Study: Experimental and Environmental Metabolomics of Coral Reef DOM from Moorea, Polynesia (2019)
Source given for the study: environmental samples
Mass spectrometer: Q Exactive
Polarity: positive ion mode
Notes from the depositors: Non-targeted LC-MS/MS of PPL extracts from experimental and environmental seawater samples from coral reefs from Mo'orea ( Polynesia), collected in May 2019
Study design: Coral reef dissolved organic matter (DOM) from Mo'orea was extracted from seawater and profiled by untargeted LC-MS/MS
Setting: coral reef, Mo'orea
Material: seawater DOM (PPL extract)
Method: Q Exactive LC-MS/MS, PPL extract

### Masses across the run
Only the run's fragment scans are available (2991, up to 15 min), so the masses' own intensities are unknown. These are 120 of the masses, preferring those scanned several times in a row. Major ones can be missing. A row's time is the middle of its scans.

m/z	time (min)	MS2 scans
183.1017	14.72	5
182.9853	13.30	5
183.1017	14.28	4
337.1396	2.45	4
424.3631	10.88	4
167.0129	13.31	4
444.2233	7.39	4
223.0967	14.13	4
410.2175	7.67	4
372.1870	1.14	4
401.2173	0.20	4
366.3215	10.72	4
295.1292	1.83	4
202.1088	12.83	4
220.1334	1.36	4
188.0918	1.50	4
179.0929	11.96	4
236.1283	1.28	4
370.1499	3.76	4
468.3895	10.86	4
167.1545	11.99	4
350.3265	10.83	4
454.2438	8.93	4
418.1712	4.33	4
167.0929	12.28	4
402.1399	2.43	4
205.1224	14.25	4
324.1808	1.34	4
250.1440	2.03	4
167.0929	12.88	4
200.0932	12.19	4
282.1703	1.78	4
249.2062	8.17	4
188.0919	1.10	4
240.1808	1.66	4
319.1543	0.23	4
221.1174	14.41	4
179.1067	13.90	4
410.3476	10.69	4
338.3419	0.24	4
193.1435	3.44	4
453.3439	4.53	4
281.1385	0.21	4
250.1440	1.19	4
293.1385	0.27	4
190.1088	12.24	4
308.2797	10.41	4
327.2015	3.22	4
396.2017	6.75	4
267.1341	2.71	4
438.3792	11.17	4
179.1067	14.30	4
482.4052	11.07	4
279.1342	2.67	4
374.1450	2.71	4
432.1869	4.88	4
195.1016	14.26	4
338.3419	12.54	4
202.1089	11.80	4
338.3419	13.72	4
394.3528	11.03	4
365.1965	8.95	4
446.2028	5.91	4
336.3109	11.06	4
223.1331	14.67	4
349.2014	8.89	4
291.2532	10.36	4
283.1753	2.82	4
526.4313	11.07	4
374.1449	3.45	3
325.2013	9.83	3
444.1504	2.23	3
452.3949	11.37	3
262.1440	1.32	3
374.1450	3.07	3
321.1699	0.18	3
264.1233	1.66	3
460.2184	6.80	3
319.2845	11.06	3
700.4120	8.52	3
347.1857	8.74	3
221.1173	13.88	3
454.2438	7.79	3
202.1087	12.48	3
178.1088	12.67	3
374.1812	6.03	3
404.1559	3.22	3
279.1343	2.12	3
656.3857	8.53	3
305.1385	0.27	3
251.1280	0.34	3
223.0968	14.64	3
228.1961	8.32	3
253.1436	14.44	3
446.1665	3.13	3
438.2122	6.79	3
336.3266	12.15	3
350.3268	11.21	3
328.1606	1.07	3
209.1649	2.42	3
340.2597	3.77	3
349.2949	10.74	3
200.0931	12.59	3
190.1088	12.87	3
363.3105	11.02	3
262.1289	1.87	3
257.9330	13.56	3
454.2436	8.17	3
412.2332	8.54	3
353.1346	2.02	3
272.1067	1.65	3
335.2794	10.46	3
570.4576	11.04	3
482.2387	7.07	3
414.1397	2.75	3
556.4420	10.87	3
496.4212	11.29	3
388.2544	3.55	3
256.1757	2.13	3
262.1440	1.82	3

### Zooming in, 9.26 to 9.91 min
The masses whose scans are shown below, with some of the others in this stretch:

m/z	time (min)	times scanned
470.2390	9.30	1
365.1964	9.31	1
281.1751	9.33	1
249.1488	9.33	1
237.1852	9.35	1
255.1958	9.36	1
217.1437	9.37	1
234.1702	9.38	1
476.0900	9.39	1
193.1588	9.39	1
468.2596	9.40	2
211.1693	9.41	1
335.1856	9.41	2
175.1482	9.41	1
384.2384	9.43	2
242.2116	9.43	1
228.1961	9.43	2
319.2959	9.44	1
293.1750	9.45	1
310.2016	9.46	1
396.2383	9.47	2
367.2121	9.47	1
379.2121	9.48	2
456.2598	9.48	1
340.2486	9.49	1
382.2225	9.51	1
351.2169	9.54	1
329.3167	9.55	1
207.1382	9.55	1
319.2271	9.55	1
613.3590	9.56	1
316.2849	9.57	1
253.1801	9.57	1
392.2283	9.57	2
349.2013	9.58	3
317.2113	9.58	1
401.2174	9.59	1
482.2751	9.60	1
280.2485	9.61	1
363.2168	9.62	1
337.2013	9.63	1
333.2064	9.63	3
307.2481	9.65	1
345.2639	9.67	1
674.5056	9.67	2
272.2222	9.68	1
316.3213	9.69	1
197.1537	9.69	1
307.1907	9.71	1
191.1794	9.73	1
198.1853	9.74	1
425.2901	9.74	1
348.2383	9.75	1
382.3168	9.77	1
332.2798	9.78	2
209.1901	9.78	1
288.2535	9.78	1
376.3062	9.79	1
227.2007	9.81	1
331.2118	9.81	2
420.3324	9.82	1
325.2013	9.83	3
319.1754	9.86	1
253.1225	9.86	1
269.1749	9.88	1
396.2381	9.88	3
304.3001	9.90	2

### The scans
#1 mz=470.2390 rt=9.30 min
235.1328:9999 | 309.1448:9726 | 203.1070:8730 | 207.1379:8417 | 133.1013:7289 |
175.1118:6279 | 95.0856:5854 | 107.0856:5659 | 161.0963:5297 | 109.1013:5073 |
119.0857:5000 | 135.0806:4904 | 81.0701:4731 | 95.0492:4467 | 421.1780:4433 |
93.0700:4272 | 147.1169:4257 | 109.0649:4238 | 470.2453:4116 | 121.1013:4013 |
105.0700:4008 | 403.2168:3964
Ion formula probably C23H36NO9+.
Annotated peaks: 235.1328 C14H19O3+; 207.1379 C13H19O2+; 203.1070 C13H15O2+; 175.1118 C12H15O+; 161.0963 C11H13O+; 147.1169 C11H15+; 135.0806 C9H11O+; 133.1013 C10H13+; 121.1013 C9H13+; 119.0857 C9H11+; 109.1013 C8H13+; 109.0649 C7H9O+; 107.0856 C8H11+; 105.0700 C8H9+; 95.0856 C7H11+; 95.0492 C6H7O+; 93.0700 C7H9+; 81.0701 C6H9+

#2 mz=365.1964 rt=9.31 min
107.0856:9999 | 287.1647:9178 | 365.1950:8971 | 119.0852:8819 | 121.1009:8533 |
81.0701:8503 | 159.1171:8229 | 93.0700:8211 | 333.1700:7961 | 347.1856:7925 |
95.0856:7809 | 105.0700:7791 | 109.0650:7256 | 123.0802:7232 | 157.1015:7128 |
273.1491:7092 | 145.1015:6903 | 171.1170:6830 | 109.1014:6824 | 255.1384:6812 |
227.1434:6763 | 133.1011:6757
Likely formula C20H28O6 ([M+H]+, ion C20H29O6+).
Annotated peaks: 365.1950 C20H29O6+ (precursor); 347.1856 C20H27O5+ loss of H2O; 333.1700 C19H25O5+ loss of CH4O; 287.1647 C18H23O3+ loss of C2H6O3; 273.1491 C17H21O3+ loss of C3H8O3; 255.1384 C17H19O2+; 227.1434 C16H19O+; 171.1170 C13H15+; 159.1171 C12H15+; 157.1015 C12H13+; 145.1015 C11H13+; 133.1011 C10H13+; 123.0802 C8H11O+; 121.1009 C9H13+; 119.0852 C9H11+; 109.1014 C8H13+; 109.0650 C7H9O+; 107.0856 C8H11+; 105.0700 C8H9+; 95.0856 C7H11+; 93.0700 C7H9+; 81.0701 C6H9+

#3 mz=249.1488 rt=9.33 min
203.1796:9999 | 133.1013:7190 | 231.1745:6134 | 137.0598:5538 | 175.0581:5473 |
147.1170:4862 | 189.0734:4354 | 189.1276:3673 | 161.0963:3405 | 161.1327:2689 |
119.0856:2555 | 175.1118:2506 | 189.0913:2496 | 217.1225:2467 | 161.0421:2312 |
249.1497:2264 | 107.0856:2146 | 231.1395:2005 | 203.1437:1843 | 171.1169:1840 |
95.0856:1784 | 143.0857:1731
Composition C15H21O3+; not identified further.
Annotated peaks: 249.1497 C15H21O3+ (precursor); 217.1225 C14H17O2+ loss of CH4O; 203.1437 C14H19O+ loss of CH2O2; 189.1276 C13H17O+ loss of C2H4O2; 189.0913 C12H13O2+ loss of C3H8O; 175.1118 C12H15O+ loss of C3H6O2; 171.1169 C13H15+ loss of C2H6O3; 161.1327 C12H17+ loss of C3H4O3; 161.0963 C11H13O+ loss of C4H8O2; 147.1170 C11H15+; 143.0857 C11H11+; 137.0598 C8H9O2+; 133.1013 C10H13+; 119.0856 C9H11+; 107.0856 C8H11+; 95.0856 C7H11+

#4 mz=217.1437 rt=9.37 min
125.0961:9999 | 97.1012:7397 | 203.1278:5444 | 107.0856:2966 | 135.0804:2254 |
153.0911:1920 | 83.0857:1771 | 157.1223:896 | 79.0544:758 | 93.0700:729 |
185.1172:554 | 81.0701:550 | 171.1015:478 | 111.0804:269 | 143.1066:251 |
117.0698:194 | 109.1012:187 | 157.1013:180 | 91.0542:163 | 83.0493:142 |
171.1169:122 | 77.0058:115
Likely Dimethyl azelate, COC(=O)CCCCCCCC(=O)OC (C11H20O4, [M+H]+). Class: Fatty Acyls.
Chance of each structure for C11H20O4 [M+H]+: Dimethyl azelate, COC(=O)CCCCCCCC(=O)OC: 0.71; 10-Methoxy-10-oxodecanoic acid, COC(=O)CCCCCCCCC(=O)O: 0.04; something else: 0.25
Annotated peaks: 203.1278 C10H19O4+ loss of CH2; 185.1172 C10H17O3+ loss of CH4O; 171.1015 C9H15O3+ loss of C2H6O; 157.1223 C9H17O2+ loss of C2H4O2; 153.0911 C9H13O2+; 135.0804 C9H11O+; 125.0961 C8H13O+ loss of C3H8O3; 107.0856 C8H11+; 97.1012 C7H13+; 93.0700 C7H9+; 83.0857 C6H11+; 81.0701 C6H9+; 79.0544 C6H7+

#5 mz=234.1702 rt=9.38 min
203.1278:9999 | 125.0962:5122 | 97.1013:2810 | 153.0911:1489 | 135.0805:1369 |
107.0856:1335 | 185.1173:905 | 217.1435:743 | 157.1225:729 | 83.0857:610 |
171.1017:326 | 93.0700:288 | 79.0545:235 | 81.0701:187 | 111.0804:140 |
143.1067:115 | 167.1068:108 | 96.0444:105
Elutes with scan 4, and together they fit one molecule, C11H20O4, as [M+H]+ there and [M+NH4]+ here. [M+NH4]+ of C11H20O4; best candidate, uncertain: Dimethyl azelate, COC(=O)CCCCCCCC(=O)OC. Class: Fatty Acyls.
Chance of each structure for C11H20O4 [M+NH4]+: Dimethyl azelate, COC(=O)CCCCCCCC(=O)OC: 0.52; 10-Methoxy-10-oxodecanoic acid, COC(=O)CCCCCCCCC(=O)O: 0.06; something else: 0.42
Annotated peaks: 217.1435 C11H21O4+ loss of NH3; 203.1278 C10H19O4+ loss of CH5N; 185.1173 C10H17O3+; 157.1225 C9H17O2+ loss of C2H7NO2; 153.0911 C9H13O2+; 135.0805 C9H11O+; 125.0962 C8H13O+; 107.0856 C8H11+; 97.1013 C7H13+; 83.0857 C6H11+

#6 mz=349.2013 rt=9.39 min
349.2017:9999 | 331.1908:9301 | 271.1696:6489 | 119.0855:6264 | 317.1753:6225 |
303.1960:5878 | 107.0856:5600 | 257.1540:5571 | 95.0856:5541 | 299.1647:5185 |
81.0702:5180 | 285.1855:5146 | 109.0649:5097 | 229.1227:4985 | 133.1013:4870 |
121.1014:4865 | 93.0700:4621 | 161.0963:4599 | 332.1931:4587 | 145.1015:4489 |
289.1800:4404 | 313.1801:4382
Composition C20H29O5+; not identified further.
Annotated peaks: 349.2017 C20H29O5+ (precursor); 331.1908 C20H27O4+ loss of H2O; 317.1753 C19H25O4+ loss of CH4O; 313.1801 C20H25O3+ loss of 2 H2O; 303.1960 C19H27O3+ loss of CH2O2; 299.1647 C19H23O3+; 289.1800 C18H25O3+ loss of C2H4O2; 285.1855 C19H25O2+ loss of CH2O2 + H2O; 271.1696 C18H23O2+ loss of C2H6O3; 257.1540 C17H21O2+ loss of C3H8O3; 229.1227 C15H17O2+; 161.0963 C11H13O+; 145.1015 C11H13+; 133.1013 C10H13+; 121.1014 C9H13+; 119.0855 C9H11+; 109.0649 C7H9O+; 107.0856 C8H11+; 95.0856 C7H11+; 93.0700 C7H9+; 81.0702 C6H9+

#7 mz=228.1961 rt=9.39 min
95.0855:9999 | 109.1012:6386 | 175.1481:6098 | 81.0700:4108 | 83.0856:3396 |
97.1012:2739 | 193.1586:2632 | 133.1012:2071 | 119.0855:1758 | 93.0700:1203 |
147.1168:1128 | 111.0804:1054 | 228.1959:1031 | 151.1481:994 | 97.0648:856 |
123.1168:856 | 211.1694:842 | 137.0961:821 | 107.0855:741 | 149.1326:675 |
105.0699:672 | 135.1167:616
Composition C13H26NO2+; not identified further.
Annotated peaks: 228.1959 C13H26NO2+ (precursor); 211.1694 C13H23O2+ loss of NH3; 193.1586 C13H21O+ loss of H2O + NH3; 175.1481 C13H19+ loss of 2 H2O + NH3; 151.1481 C11H19+ loss of C2H7NO2; 149.1326 C11H17+; 147.1168 C11H15+; 135.1167 C10H15+; 133.1012 C10H13+; 123.1168 C9H15+; 119.0855 C9H11+; 111.0804 C7H11O+; 109.1012 C8H13+; 107.0855 C8H11+; 105.0699 C8H9+; 97.1012 C7H13+; 97.0648 C6H9O+; 95.0855 C7H11+; 93.0700 C7H9+; 83.0856 C6H11+; 81.0700 C6H9+

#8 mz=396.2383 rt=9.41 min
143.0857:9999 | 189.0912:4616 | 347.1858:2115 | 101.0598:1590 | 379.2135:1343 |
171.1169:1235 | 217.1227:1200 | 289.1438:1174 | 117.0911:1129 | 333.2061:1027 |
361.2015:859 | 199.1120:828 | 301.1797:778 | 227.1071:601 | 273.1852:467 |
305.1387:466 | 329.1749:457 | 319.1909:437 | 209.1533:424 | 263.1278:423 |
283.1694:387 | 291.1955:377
Likely formula C21H30O6 ([M+NH4]+, ion C21H34NO6+).
Annotated peaks: 361.2015 C21H29O5+ loss of H2O + NH3; 347.1858 C20H27O5+; 333.2061 C20H29O4+ loss of CH5NO2; 329.1749 C20H25O4+; 319.1909 C19H27O4+ loss of C2H7NO2; 301.1797 C19H25O3+; 273.1852 C18H25O2+; 263.1278 C15H19O4+; 217.1227 C14H17O2+; 209.1533 C13H21O2+; 199.1120 C14H15O+; 189.0912 C12H13O2+; 171.1169 C13H15+; 143.0857 C11H11+; 117.0911 C6H13O2+; 101.0598 C5H9O2+

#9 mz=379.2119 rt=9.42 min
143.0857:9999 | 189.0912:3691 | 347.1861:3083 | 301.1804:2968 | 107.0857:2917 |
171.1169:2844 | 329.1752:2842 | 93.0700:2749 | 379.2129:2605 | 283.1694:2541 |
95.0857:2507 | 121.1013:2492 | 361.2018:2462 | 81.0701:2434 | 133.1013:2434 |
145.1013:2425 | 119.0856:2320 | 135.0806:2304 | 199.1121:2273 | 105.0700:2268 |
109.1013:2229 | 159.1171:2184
Appears at about the same time as scan 8, and the two masses fit one molecule, C21H30O6, as [M+NH4]+ there and [M+H]+ here. So this ion is probably C21H31O6+.
Annotated peaks: 379.2129 C21H31O6+ (precursor); 361.2018 C21H29O5+ loss of H2O; 347.1861 C20H27O5+ loss of CH4O; 329.1752 C20H25O4+; 301.1804 C19H25O3+ loss of C2H6O3; 283.1694 C19H23O2+; 199.1121 C14H15O+; 189.0912 C12H13O2+; 171.1169 C13H15+; 159.1171 C12H15+; 145.1013 C11H13+; 143.0857 C11H11+; 135.0806 C9H11O+; 133.1013 C10H13+; 121.1013 C9H13+; 119.0856 C9H11+; 109.1013 C8H13+; 107.0857 C8H11+; 105.0700 C8H9+; 95.0857 C7H11+; 93.0700 C7H9+; 81.0701 C6H9+

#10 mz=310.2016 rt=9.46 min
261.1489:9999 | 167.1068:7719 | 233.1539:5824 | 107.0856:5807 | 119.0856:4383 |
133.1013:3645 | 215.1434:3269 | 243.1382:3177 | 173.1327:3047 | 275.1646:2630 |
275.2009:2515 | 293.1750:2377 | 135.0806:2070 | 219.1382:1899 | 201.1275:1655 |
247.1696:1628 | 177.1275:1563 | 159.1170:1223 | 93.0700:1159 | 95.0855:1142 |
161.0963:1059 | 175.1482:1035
Composition C17H28NO4+; not identified further.
Annotated peaks: 293.1750 C17H25O4+ loss of NH3; 275.1646 C17H23O3+ loss of H2O + NH3; 261.1489 C16H21O3+; 247.1696 C16H23O2+ loss of CH5NO2; 243.1382 C16H19O2+; 233.1539 C15H21O2+ loss of C2H7NO2; 219.1382 C14H19O2+ loss of C3H9NO2; 215.1434 C15H19O+; 201.1275 C14H17O+; 177.1275 C12H17O+; 175.1482 C13H19+; 173.1327 C13H17+; 167.1068 C10H15O2+; 161.0963 C11H13O+; 159.1170 C12H15+; 135.0806 C9H11O+; 133.1013 C10H13+; 119.0856 C9H11+; 107.0856 C8H11+; 95.0855 C7H11+; 93.0700 C7H9+

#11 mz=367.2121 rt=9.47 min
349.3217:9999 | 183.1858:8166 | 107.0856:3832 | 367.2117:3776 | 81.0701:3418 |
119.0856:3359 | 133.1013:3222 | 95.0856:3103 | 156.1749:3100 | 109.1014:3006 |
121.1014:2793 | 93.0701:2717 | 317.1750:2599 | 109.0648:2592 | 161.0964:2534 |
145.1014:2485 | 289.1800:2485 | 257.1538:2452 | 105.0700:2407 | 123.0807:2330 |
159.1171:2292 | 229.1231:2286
Ion formula probably C20H31O6+.
Chance of each structure for C20H30O6 [M+H]+: CC1CCC2(C)C(CC(O)C(O)C23CO3)C1(C)CCC1=CC(=O)OC1O: 0.08; CC1CCC2(C)C(CC(O)C(O)C23CO3)C1(C)CCC1=CC(O)OC1=O: 0.04; something else: 0.88
Annotated peaks: 367.2117 C20H31O6+ (precursor); 317.1750 C19H25O4+; 289.1800 C18H25O3+ loss of C2H6O3; 257.1538 C17H21O2+; 161.0964 C11H13O+; 159.1171 C12H15+; 145.1014 C11H13+; 133.1013 C10H13+; 123.0807 C8H11O+; 121.1014 C9H13+; 119.0856 C9H11+; 109.1014 C8H13+; 109.0648 C7H9O+; 107.0856 C8H11+; 105.0700 C8H9+; 95.0856 C7H11+; 93.0701 C7H9+; 81.0701 C6H9+

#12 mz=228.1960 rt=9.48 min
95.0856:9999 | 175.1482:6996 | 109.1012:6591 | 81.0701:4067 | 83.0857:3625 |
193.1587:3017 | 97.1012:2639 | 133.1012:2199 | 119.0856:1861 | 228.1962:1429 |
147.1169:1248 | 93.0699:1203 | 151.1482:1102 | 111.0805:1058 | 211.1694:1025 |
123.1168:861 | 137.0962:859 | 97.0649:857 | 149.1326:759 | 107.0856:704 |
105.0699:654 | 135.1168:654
Composition C13H26NO2+; not identified further. Class: Fatty Acyls.
Annotated peaks: 228.1962 C13H26NO2+ (precursor); 211.1694 C13H23O2+ loss of NH3; 193.1587 C13H21O+ loss of H2O + NH3; 175.1482 C13H19+ loss of 2 H2O + NH3; 151.1482 C11H19+ loss of C2H7NO2; 149.1326 C11H17+; 147.1169 C11H15+; 135.1168 C10H15+; 133.1012 C10H13+; 123.1168 C9H15+; 119.0856 C9H11+; 111.0805 C7H11O+; 109.1012 C8H13+; 107.0856 C8H11+; 105.0699 C8H9+; 97.1012 C7H13+; 97.0649 C6H9O+; 95.0856 C7H11+; 93.0699 C7H9+; 83.0857 C6H11+; 81.0701 C6H9+

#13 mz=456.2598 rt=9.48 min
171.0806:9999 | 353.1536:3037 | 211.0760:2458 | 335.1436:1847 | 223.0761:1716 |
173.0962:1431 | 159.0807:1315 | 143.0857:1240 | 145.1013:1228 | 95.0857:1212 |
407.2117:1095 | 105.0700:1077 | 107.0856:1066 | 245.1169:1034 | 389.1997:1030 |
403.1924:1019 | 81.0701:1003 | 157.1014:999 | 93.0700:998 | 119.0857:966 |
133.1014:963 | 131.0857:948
Likely formula C23H34O8 ([M+NH4]+, ion C23H38NO8+). A better scan would help confirm this.
Annotated peaks: 245.1169 C15H17O3+; 223.0761 C15H11O2+; 211.0760 C14H11O2+; 173.0962 C12H13O+; 171.0806 C12H11O+; 159.0807 C11H11O+; 157.1014 C12H13+; 145.1013 C11H13+; 143.0857 C11H11+; 133.1014 C10H13+; 131.0857 C10H11+; 119.0857 C9H11+; 107.0856 C8H11+; 105.0700 C8H9+; 95.0857 C7H11+; 93.0700 C7H9+; 81.0701 C6H9+

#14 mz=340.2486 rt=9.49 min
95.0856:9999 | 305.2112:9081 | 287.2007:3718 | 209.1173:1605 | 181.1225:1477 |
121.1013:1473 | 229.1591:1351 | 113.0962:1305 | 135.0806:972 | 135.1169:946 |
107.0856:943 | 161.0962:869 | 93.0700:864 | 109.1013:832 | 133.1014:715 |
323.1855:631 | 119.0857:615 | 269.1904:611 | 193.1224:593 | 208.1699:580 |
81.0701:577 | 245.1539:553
Composition C19H34NO4+; not identified further.
Annotated peaks: 305.2112 C19H29O3+ loss of H2O + NH3; 287.2007 C19H27O2+ loss of 2 H2O + NH3; 269.1904 C19H25O+; 245.1539 C16H21O2+; 229.1591 C16H21O+; 209.1173 C12H17O3+; 208.1699 C13H22NO+; 193.1224 C12H17O2+; 181.1225 C11H17O2+; 161.0962 C11H13O+; 135.1169 C10H15+; 135.0806 C9H11O+; 133.1014 C10H13+; 121.1013 C9H13+; 119.0857 C9H11+; 113.0962 C7H13O+; 109.1013 C8H13+; 107.0856 C8H11+; 95.0856 C7H11+; 93.0700 C7H9+; 81.0701 C6H9+

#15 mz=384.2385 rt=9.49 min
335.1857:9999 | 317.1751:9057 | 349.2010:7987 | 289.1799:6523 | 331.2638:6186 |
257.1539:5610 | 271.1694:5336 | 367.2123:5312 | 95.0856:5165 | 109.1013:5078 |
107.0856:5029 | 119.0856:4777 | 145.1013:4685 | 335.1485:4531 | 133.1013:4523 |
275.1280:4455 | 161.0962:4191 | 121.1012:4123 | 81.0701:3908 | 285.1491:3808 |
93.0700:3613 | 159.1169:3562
Likely formula C20H30O6 ([M+NH4]+, ion C20H34NO6+).
Annotated peaks: 367.2123 C20H31O6+ loss of NH3; 349.2010 C20H29O5+ loss of H2O + NH3; 335.1857 C19H27O5+; 317.1751 C19H25O4+; 289.1799 C18H25O3+; 285.1491 C18H21O3+; 271.1694 C18H23O2+; 257.1539 C17H21O2+; 161.0962 C11H13O+; 159.1169 C12H15+; 145.1013 C11H13+; 133.1013 C10H13+; 121.1012 C9H13+; 119.0856 C9H11+; 109.1013 C8H13+; 107.0856 C8H11+; 95.0856 C7H11+; 93.0700 C7H9+; 81.0701 C6H9+

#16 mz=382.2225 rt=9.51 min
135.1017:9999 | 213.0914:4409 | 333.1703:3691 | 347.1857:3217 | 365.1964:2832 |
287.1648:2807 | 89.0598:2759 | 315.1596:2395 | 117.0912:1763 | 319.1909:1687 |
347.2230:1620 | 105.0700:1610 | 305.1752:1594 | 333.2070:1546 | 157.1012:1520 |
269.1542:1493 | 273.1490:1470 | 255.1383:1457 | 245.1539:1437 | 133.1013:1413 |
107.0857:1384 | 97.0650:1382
Likely formula C20H28O6 ([M+NH4]+, ion C20H32NO6+).
Chance of each structure for C20H28O6 [M+NH4]+: Penioxalicin, C=C1CC2OC(=O)C(C)C2C(C)(CC(=O)O)C1CCC(C)=C(C)C(=O)O: 0.06; COC(=O)C1(C)CCCC2(C)C(CCC3=CC(=O)OC3)OC(=O)CCC12: 0.04; COC(=O)C12CC3(C)CC(C(=O)OC)(C1)CC(C(C)=C(C)C(=O)O)(C3)C2: 0.04; CC1CC2OC(=O)C3(C)C(=O)CCC(C)(C23)C12CCC1(COC(O)C1)O2: 0.04; COC1CC2(CCC3(CCC4OC(=O)C5(C)CCCC3(C)C45)O2)C(=O)O1: 0.04; something else: 0.78
Annotated peaks: 365.1964 C20H29O6+ loss of NH3; 347.1857 C20H27O5+ loss of H2O + NH3; 333.1703 C19H25O5+; 319.1909 C19H27O4+ loss of CH5NO2; 315.1596 C19H23O4+; 305.1752 C18H25O4+ loss of C2H7NO2; 287.1648 C18H23O3+; 273.1490 C17H21O3+; 269.1542 C18H21O2+; 255.1383 C17H19O2+; 245.1539 C16H21O2+; 157.1012 C12H13+; 135.1017 C6H15O3+; 133.1013 C10H13+; 117.0912 C6H13O2+; 107.0857 C8H11+; 105.0700 C8H9+; 97.0650 C6H9O+; 89.0598 C4H9O2+

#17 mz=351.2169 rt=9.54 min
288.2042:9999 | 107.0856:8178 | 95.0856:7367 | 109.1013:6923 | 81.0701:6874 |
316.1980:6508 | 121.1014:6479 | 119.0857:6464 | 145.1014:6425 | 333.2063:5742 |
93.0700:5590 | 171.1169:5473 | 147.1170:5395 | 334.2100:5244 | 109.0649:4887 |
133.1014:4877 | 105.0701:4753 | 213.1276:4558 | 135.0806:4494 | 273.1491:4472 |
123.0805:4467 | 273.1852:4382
Likely formula C20H30O5 ([M+H]+, ion C20H31O5+).
Annotated peaks: 333.2063 C20H29O4+ loss of H2O; 273.1852 C18H25O2+ loss of C2H6O3; 273.1491 C17H21O3+; 171.1169 C13H15+; 147.1170 C11H15+; 145.1014 C11H13+; 135.0806 C9H11O+; 133.1014 C10H13+; 123.0805 C8H11O+; 121.1014 C9H13+; 119.0857 C9H11+; 109.1013 C8H13+; 109.0649 C7H9O+; 107.0856 C8H11+; 105.0701 C8H9+; 95.0856 C7H11+; 93.0700 C7H9+; 81.0701 C6H9+

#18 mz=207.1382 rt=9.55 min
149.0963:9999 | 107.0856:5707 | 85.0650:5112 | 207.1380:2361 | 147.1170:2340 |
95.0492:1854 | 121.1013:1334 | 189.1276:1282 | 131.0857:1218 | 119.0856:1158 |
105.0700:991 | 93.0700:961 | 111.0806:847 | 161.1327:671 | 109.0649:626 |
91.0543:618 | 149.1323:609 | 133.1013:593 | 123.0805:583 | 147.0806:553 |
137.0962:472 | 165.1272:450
Composition C13H19O2+; not identified further.
Annotated peaks: 207.1380 C13H19O2+ (precursor); 189.1276 C13H17O+ loss of H2O; 165.1272 C11H17O+ loss of C2H2O; 161.1327 C12H17+ loss of CH2O2; 149.1323 C11H17+ loss of C2H2O2; 149.0963 C10H13O+ loss of C3H6O; 147.1170 C11H15+ loss of C2H4O2; 147.0806 C10H11O+ loss of C3H8O; 137.0962 C9H13O+ loss of C4H6O; 133.1013 C10H13+ loss of C3H6O2; 131.0857 C10H11+ loss of C3H8O2; 123.0805 C8H11O+ loss of C5H8O; 121.1013 C9H13+ loss of C4H6O2; 119.0856 C9H11+ loss of C4H8O2; 111.0806 C7H11O+ loss of C6H8O; 109.0649 C7H9O+ loss of C6H10O; 107.0856 C8H11+; 105.0700 C8H9+; 95.0492 C6H7O+; 93.0700 C7H9+; 91.0543 C7H7+; 85.0650 C5H9O+

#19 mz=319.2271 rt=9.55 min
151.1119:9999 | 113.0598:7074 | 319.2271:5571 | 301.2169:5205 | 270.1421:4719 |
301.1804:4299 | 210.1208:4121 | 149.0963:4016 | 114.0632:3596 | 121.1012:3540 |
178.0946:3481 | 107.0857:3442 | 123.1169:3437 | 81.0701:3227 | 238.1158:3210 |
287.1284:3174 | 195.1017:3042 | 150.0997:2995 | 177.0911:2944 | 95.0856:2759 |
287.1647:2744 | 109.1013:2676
Composition C20H31O3+; not identified further.
Annotated peaks: 319.2271 C20H31O3+ (precursor); 301.2169 C20H29O2+ loss of H2O; 195.1017 C11H15O3+; 177.0911 C11H13O2+; 151.1119 C10H15O+; 149.0963 C10H13O+; 123.1169 C9H15+; 121.1012 C9H13+; 113.0598 C6H9O2+; 109.1013 C8H13+; 107.0857 C8H11+; 95.0856 C7H11+; 81.0701 C6H9+

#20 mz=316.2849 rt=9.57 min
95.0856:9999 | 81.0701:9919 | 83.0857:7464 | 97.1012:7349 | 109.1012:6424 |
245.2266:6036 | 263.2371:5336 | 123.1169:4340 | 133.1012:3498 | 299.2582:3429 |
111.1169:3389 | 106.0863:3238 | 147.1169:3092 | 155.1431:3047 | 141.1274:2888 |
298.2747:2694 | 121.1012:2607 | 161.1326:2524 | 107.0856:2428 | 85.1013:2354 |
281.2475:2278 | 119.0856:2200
Composition C18H38NO3+; not identified further.
Annotated peaks: 299.2582 C18H35O3+ loss of NH3; 298.2747 C18H36NO2+ loss of H2O; 281.2475 C18H33O2+ loss of H2O + NH3; 263.2371 C18H31O+ loss of 2 H2O + NH3; 245.2266 C18H29+; 161.1326 C12H17+; 155.1431 C10H19O+; 147.1169 C11H15+; 141.1274 C9H17O+; 133.1012 C10H13+; 123.1169 C9H15+; 121.1012 C9H13+; 119.0856 C9H11+; 111.1169 C8H15+; 109.1012 C8H13+; 107.0856 C8H11+; 97.1012 C7H13+; 95.0856 C7H11+; 85.1013 C6H13+; 83.0857 C6H11+; 81.0701 C6H9+

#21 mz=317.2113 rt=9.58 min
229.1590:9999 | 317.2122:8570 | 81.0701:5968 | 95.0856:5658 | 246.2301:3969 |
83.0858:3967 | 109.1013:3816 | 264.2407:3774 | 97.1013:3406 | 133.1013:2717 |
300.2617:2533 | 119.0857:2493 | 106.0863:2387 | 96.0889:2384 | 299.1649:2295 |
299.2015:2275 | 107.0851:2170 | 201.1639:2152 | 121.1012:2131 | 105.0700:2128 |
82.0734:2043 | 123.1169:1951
Composition C20H29O3+; not identified further.
Annotated peaks: 317.2122 C20H29O3+ (precursor); 299.2015 C20H27O2+ loss of H2O; 229.1590 C16H21O+ loss of C4H8O2; 201.1639 C15H21+; 133.1013 C10H13+; 123.1169 C9H15+; 121.1012 C9H13+; 119.0857 C9H11+; 109.1013 C8H13+; 107.0851 C8H11+; 105.0700 C8H9+; 97.1013 C7H13+; 95.0856 C7H11+; 83.0858 C6H11+; 81.0701 C6H9+

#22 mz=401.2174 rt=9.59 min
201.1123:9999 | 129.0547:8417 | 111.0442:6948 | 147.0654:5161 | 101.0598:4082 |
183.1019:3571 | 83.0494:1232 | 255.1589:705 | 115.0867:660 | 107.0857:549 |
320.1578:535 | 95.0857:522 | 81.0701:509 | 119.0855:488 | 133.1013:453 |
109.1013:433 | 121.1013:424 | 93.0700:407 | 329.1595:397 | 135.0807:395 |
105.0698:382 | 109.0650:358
Composition C20H33O8+; not identified further. Class: Carboxylic acids and derivatives.
Annotated peaks: 255.1589 C14H23O4+; 201.1123 C10H17O4+; 183.1019 C10H15O3+; 147.0654 C6H11O4+; 133.1013 C10H13+; 129.0547 C6H9O3+; 121.1013 C9H13+; 119.0855 C9H11+; 111.0442 C6H7O2+; 109.1013 C8H13+; 107.0857 C8H11+; 101.0598 C5H9O2+; 95.0857 C7H11+; 93.0700 C7H9+; 83.0494 C5H7O+; 81.0701 C6H9+

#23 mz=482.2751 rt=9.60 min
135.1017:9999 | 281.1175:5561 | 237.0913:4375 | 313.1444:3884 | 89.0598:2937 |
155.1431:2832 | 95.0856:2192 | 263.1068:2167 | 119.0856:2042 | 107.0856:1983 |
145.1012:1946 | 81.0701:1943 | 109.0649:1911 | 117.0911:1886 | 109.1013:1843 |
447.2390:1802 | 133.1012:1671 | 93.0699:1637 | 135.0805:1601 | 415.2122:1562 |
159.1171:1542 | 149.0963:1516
Likely formula C25H36O8 ([M+NH4]+, ion C25H40NO8+). A better scan would help confirm this.
Annotated peaks: 447.2390 C25H35O7+ loss of H2O + NH3; 415.2122 C24H31O6+; 263.1068 C18H15O2+; 237.0913 C16H13O2+; 159.1171 C12H15+; 155.1431 C10H19O+; 149.0963 C10H13O+; 145.1012 C11H13+; 135.1017 C6H15O3+; 135.0805 C9H11O+; 133.1012 C10H13+; 119.0856 C9H11+; 117.0911 C6H13O2+; 109.1013 C8H13+; 109.0649 C7H9O+; 107.0856 C8H11+; 95.0856 C7H11+; 93.0699 C7H9+; 89.0598 C4H9O2+; 81.0701 C6H9+

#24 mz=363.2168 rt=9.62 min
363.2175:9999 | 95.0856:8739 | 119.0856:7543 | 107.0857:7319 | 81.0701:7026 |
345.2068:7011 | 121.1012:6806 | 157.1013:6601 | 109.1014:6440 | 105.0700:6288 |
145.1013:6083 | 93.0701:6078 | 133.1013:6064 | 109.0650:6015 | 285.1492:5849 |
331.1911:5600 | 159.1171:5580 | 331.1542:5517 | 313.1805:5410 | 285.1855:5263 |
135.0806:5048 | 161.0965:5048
Likely formula C21H30O5 ([M+H]+, ion C21H31O5+).
Annotated peaks: 363.2175 C21H31O5+ (precursor); 345.2068 C21H29O4+ loss of H2O; 331.1911 C20H27O4+ loss of CH4O; 313.1805 C20H25O3+; 285.1855 C19H25O2+ loss of C2H6O3; 285.1492 C18H21O3+; 161.0965 C11H13O+; 159.1171 C12H15+; 157.1013 C12H13+; 145.1013 C11H13+; 135.0806 C9H11O+; 133.1013 C10H13+; 121.1012 C9H13+; 119.0856 C9H11+; 109.1014 C8H13+; 109.0650 C7H9O+; 107.0857 C8H11+; 105.0700 C8H9+; 95.0856 C7H11+; 93.0701 C7H9+; 81.0701 C6H9+

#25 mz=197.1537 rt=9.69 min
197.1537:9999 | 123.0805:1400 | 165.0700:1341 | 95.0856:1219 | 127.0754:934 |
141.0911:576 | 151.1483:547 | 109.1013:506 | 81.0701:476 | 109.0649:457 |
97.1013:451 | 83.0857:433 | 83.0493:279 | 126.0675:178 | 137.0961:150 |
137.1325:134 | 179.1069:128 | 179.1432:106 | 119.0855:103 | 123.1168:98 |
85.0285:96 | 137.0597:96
Composition C12H21O2+; not identified further.
Annotated peaks: 197.1537 C12H21O2+ (precursor); 179.1432 C12H19O+ loss of H2O; 151.1483 C11H19+ loss of CH2O2; 141.0911 C8H13O2+ loss of C4H8; 137.1325 C10H17+ loss of C2H4O2; 137.0961 C9H13O+ loss of C3H8O; 127.0754 C7H11O2+ loss of C5H10; 123.1168 C9H15+ loss of C3H6O2; 123.0805 C8H11O+ loss of C4H10O; 119.0855 C9H11+; 109.1013 C8H13+ loss of C4H8O2; 109.0649 C7H9O+ loss of C5H12O; 97.1013 C7H13+; 95.0856 C7H11+; 85.0285 C4H5O2+; 83.0857 C6H11+; 83.0493 C5H7O+; 81.0701 C6H9+

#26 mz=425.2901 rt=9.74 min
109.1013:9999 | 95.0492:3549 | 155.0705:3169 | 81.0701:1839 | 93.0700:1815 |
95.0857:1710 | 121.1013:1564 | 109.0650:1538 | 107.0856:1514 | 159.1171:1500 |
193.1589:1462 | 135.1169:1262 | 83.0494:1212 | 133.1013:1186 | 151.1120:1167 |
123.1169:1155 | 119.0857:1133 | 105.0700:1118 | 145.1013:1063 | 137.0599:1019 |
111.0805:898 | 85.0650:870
Likely formula C24H40O6 ([M+H]+, ion C24H41O6+).
Annotated peaks: 193.1589 C13H21O+; 159.1171 C12H15+; 155.0705 C8H11O3+; 151.1120 C10H15O+; 145.1013 C11H13+; 137.0599 C8H9O2+; 135.1169 C10H15+; 133.1013 C10H13+; 123.1169 C9H15+; 121.1013 C9H13+; 119.0857 C9H11+; 111.0805 C7H11O+; 109.1013 C8H13+; 109.0650 C7H9O+; 107.0856 C8H11+; 105.0700 C8H9+; 95.0857 C7H11+; 95.0492 C6H7O+; 93.0700 C7H9+; 85.0650 C5H9O+; 83.0494 C5H7O+; 81.0701 C6H9+

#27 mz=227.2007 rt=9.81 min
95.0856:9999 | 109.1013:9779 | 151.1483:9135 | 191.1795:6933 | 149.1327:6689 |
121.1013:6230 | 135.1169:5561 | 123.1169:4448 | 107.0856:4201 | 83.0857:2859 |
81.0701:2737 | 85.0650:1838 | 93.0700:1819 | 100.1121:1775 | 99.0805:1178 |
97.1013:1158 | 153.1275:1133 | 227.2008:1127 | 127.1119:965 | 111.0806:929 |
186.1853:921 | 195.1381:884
Composition C14H27O2+; not identified further.
Annotated peaks: 227.2008 C14H27O2+ (precursor); 191.1795 C14H23+ loss of 2 H2O; 153.1275 C10H17O+ loss of C4H10O; 151.1483 C11H19+ loss of C3H8O2; 149.1327 C11H17+; 127.1119 C8H15O+; 123.1169 C9H15+; 121.1013 C9H13+; 111.0806 C7H11O+; 109.1013 C8H13+; 107.0856 C8H11+; 99.0805 C6H11O+; 97.1013 C7H13+; 95.0856 C7H11+; 93.0700 C7H9+; 85.0650 C5H9O+; 83.0857 C6H11+; 81.0701 C6H9+

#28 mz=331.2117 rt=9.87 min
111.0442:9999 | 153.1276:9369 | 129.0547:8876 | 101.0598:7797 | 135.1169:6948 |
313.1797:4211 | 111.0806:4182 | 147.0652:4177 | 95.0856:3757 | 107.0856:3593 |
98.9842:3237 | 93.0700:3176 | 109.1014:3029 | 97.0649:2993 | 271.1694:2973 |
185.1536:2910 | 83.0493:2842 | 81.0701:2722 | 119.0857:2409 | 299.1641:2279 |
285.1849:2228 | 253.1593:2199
Likely formula C17H30O6 ([M+H]+, ion C17H31O6+). Class: Fatty Acyls.
Annotated peaks: 185.1536 C11H21O2+; 153.1276 C10H17O+; 147.0652 C6H11O4+; 135.1169 C10H15+; 129.0547 C6H9O3+; 119.0857 C9H11+; 111.0806 C7H11O+; 111.0442 C6H7O2+; 109.1014 C8H13+; 107.0856 C8H11+; 101.0598 C5H9O2+; 97.0649 C6H9O+; 95.0856 C7H11+; 93.0700 C7H9+; 83.0493 C5H7O+; 81.0701 C6H9+

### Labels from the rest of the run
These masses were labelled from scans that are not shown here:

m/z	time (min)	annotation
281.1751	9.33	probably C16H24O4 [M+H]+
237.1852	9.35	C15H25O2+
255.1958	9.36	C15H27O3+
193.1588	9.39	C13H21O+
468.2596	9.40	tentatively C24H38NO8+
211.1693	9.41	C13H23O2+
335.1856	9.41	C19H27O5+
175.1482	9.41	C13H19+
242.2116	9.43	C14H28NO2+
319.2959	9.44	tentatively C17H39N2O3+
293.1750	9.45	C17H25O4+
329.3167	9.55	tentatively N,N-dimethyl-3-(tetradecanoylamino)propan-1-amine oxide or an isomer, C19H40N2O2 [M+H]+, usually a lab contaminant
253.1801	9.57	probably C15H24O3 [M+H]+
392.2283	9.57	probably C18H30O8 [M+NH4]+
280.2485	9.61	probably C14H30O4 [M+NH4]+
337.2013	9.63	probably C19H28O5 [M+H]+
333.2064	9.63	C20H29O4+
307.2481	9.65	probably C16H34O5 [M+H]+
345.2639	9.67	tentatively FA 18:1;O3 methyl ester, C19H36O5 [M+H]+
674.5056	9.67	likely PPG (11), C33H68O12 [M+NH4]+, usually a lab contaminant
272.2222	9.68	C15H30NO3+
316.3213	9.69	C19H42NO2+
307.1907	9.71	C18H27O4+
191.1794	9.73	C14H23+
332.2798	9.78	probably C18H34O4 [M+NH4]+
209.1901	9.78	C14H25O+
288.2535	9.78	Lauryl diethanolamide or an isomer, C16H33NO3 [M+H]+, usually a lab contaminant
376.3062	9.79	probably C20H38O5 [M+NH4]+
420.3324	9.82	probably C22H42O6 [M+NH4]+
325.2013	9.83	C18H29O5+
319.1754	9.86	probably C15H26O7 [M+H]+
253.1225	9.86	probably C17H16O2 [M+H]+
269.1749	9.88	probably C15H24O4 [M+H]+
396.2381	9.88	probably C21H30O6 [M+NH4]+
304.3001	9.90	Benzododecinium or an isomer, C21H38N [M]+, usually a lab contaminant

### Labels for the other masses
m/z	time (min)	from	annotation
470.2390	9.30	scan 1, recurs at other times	tentatively C23H36NO9+ (perhaps background, or a peak's tail)
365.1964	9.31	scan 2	probably C20H28O6 [M+H]+
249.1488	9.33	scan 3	C15H21O3+
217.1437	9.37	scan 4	likely Dimethyl azelate, C11H20O4 [M+H]+
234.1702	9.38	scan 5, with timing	probably [M+NH4]+ of the molecule that gives 217.1437 (likely Dimethyl azelate)
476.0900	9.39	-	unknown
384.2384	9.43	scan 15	probably C20H30O6 [M+NH4]+
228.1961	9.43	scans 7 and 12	C13H26NO2+
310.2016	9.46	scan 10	C17H28NO4+
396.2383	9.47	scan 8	probably C21H30O6 [M+NH4]+
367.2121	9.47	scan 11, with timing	probably [M+H]+ of the molecule that gives 384.2384 (C20H30O6)
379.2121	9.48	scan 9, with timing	probably [M+H]+ of the molecule that gives 396.2383 (C21H30O6)
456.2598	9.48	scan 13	probably C23H34O8 [M+NH4]+
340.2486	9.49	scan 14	C19H34NO4+
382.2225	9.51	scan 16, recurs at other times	probably C20H28O6 [M+NH4]+ (perhaps background, or a peak's tail)
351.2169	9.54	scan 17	probably C20H30O5 [M+H]+
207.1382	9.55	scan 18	C13H19O2+
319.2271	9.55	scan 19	C20H31O3+
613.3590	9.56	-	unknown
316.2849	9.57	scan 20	C18H38NO3+
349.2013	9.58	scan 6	C20H29O5+
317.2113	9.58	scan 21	C20H29O3+
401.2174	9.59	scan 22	C20H33O8+
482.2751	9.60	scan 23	probably C25H36O8 [M+NH4]+
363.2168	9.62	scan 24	probably C21H30O5 [M+H]+
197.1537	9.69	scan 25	C12H21O2+
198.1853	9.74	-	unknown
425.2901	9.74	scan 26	probably C24H40O6 [M+H]+
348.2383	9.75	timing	probably [M+NH4]+ of the molecule that gives 331.2118 (C17H30O6)
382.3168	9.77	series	likely a PEG-type polymer or detergent, in a series with steps of C2H4O
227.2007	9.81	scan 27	C14H27O2+
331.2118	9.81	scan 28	probably C17H30O6 [M+H]+

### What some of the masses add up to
- At 9.37 min, 2 masses probably come from one molecule, likely Dimethyl azelate (C11H20O4): 217.1437 [M+H]+ and 234.1702 [M+NH4]+.
- At 9.43 min, 2 masses probably come from one molecule, C20H30O6: 384.2384 [M+NH4]+ and 367.2121 [M+H]+.
- At 9.47 min, 2 masses probably come from one molecule, C21H30O6: 396.2383 [M+NH4]+ and 379.2121 [M+H]+.
- At 9.81 min, 2 masses probably come from one molecule, C17H30O6: 331.2118 [M+H]+ and 348.2383 [M+NH4]+.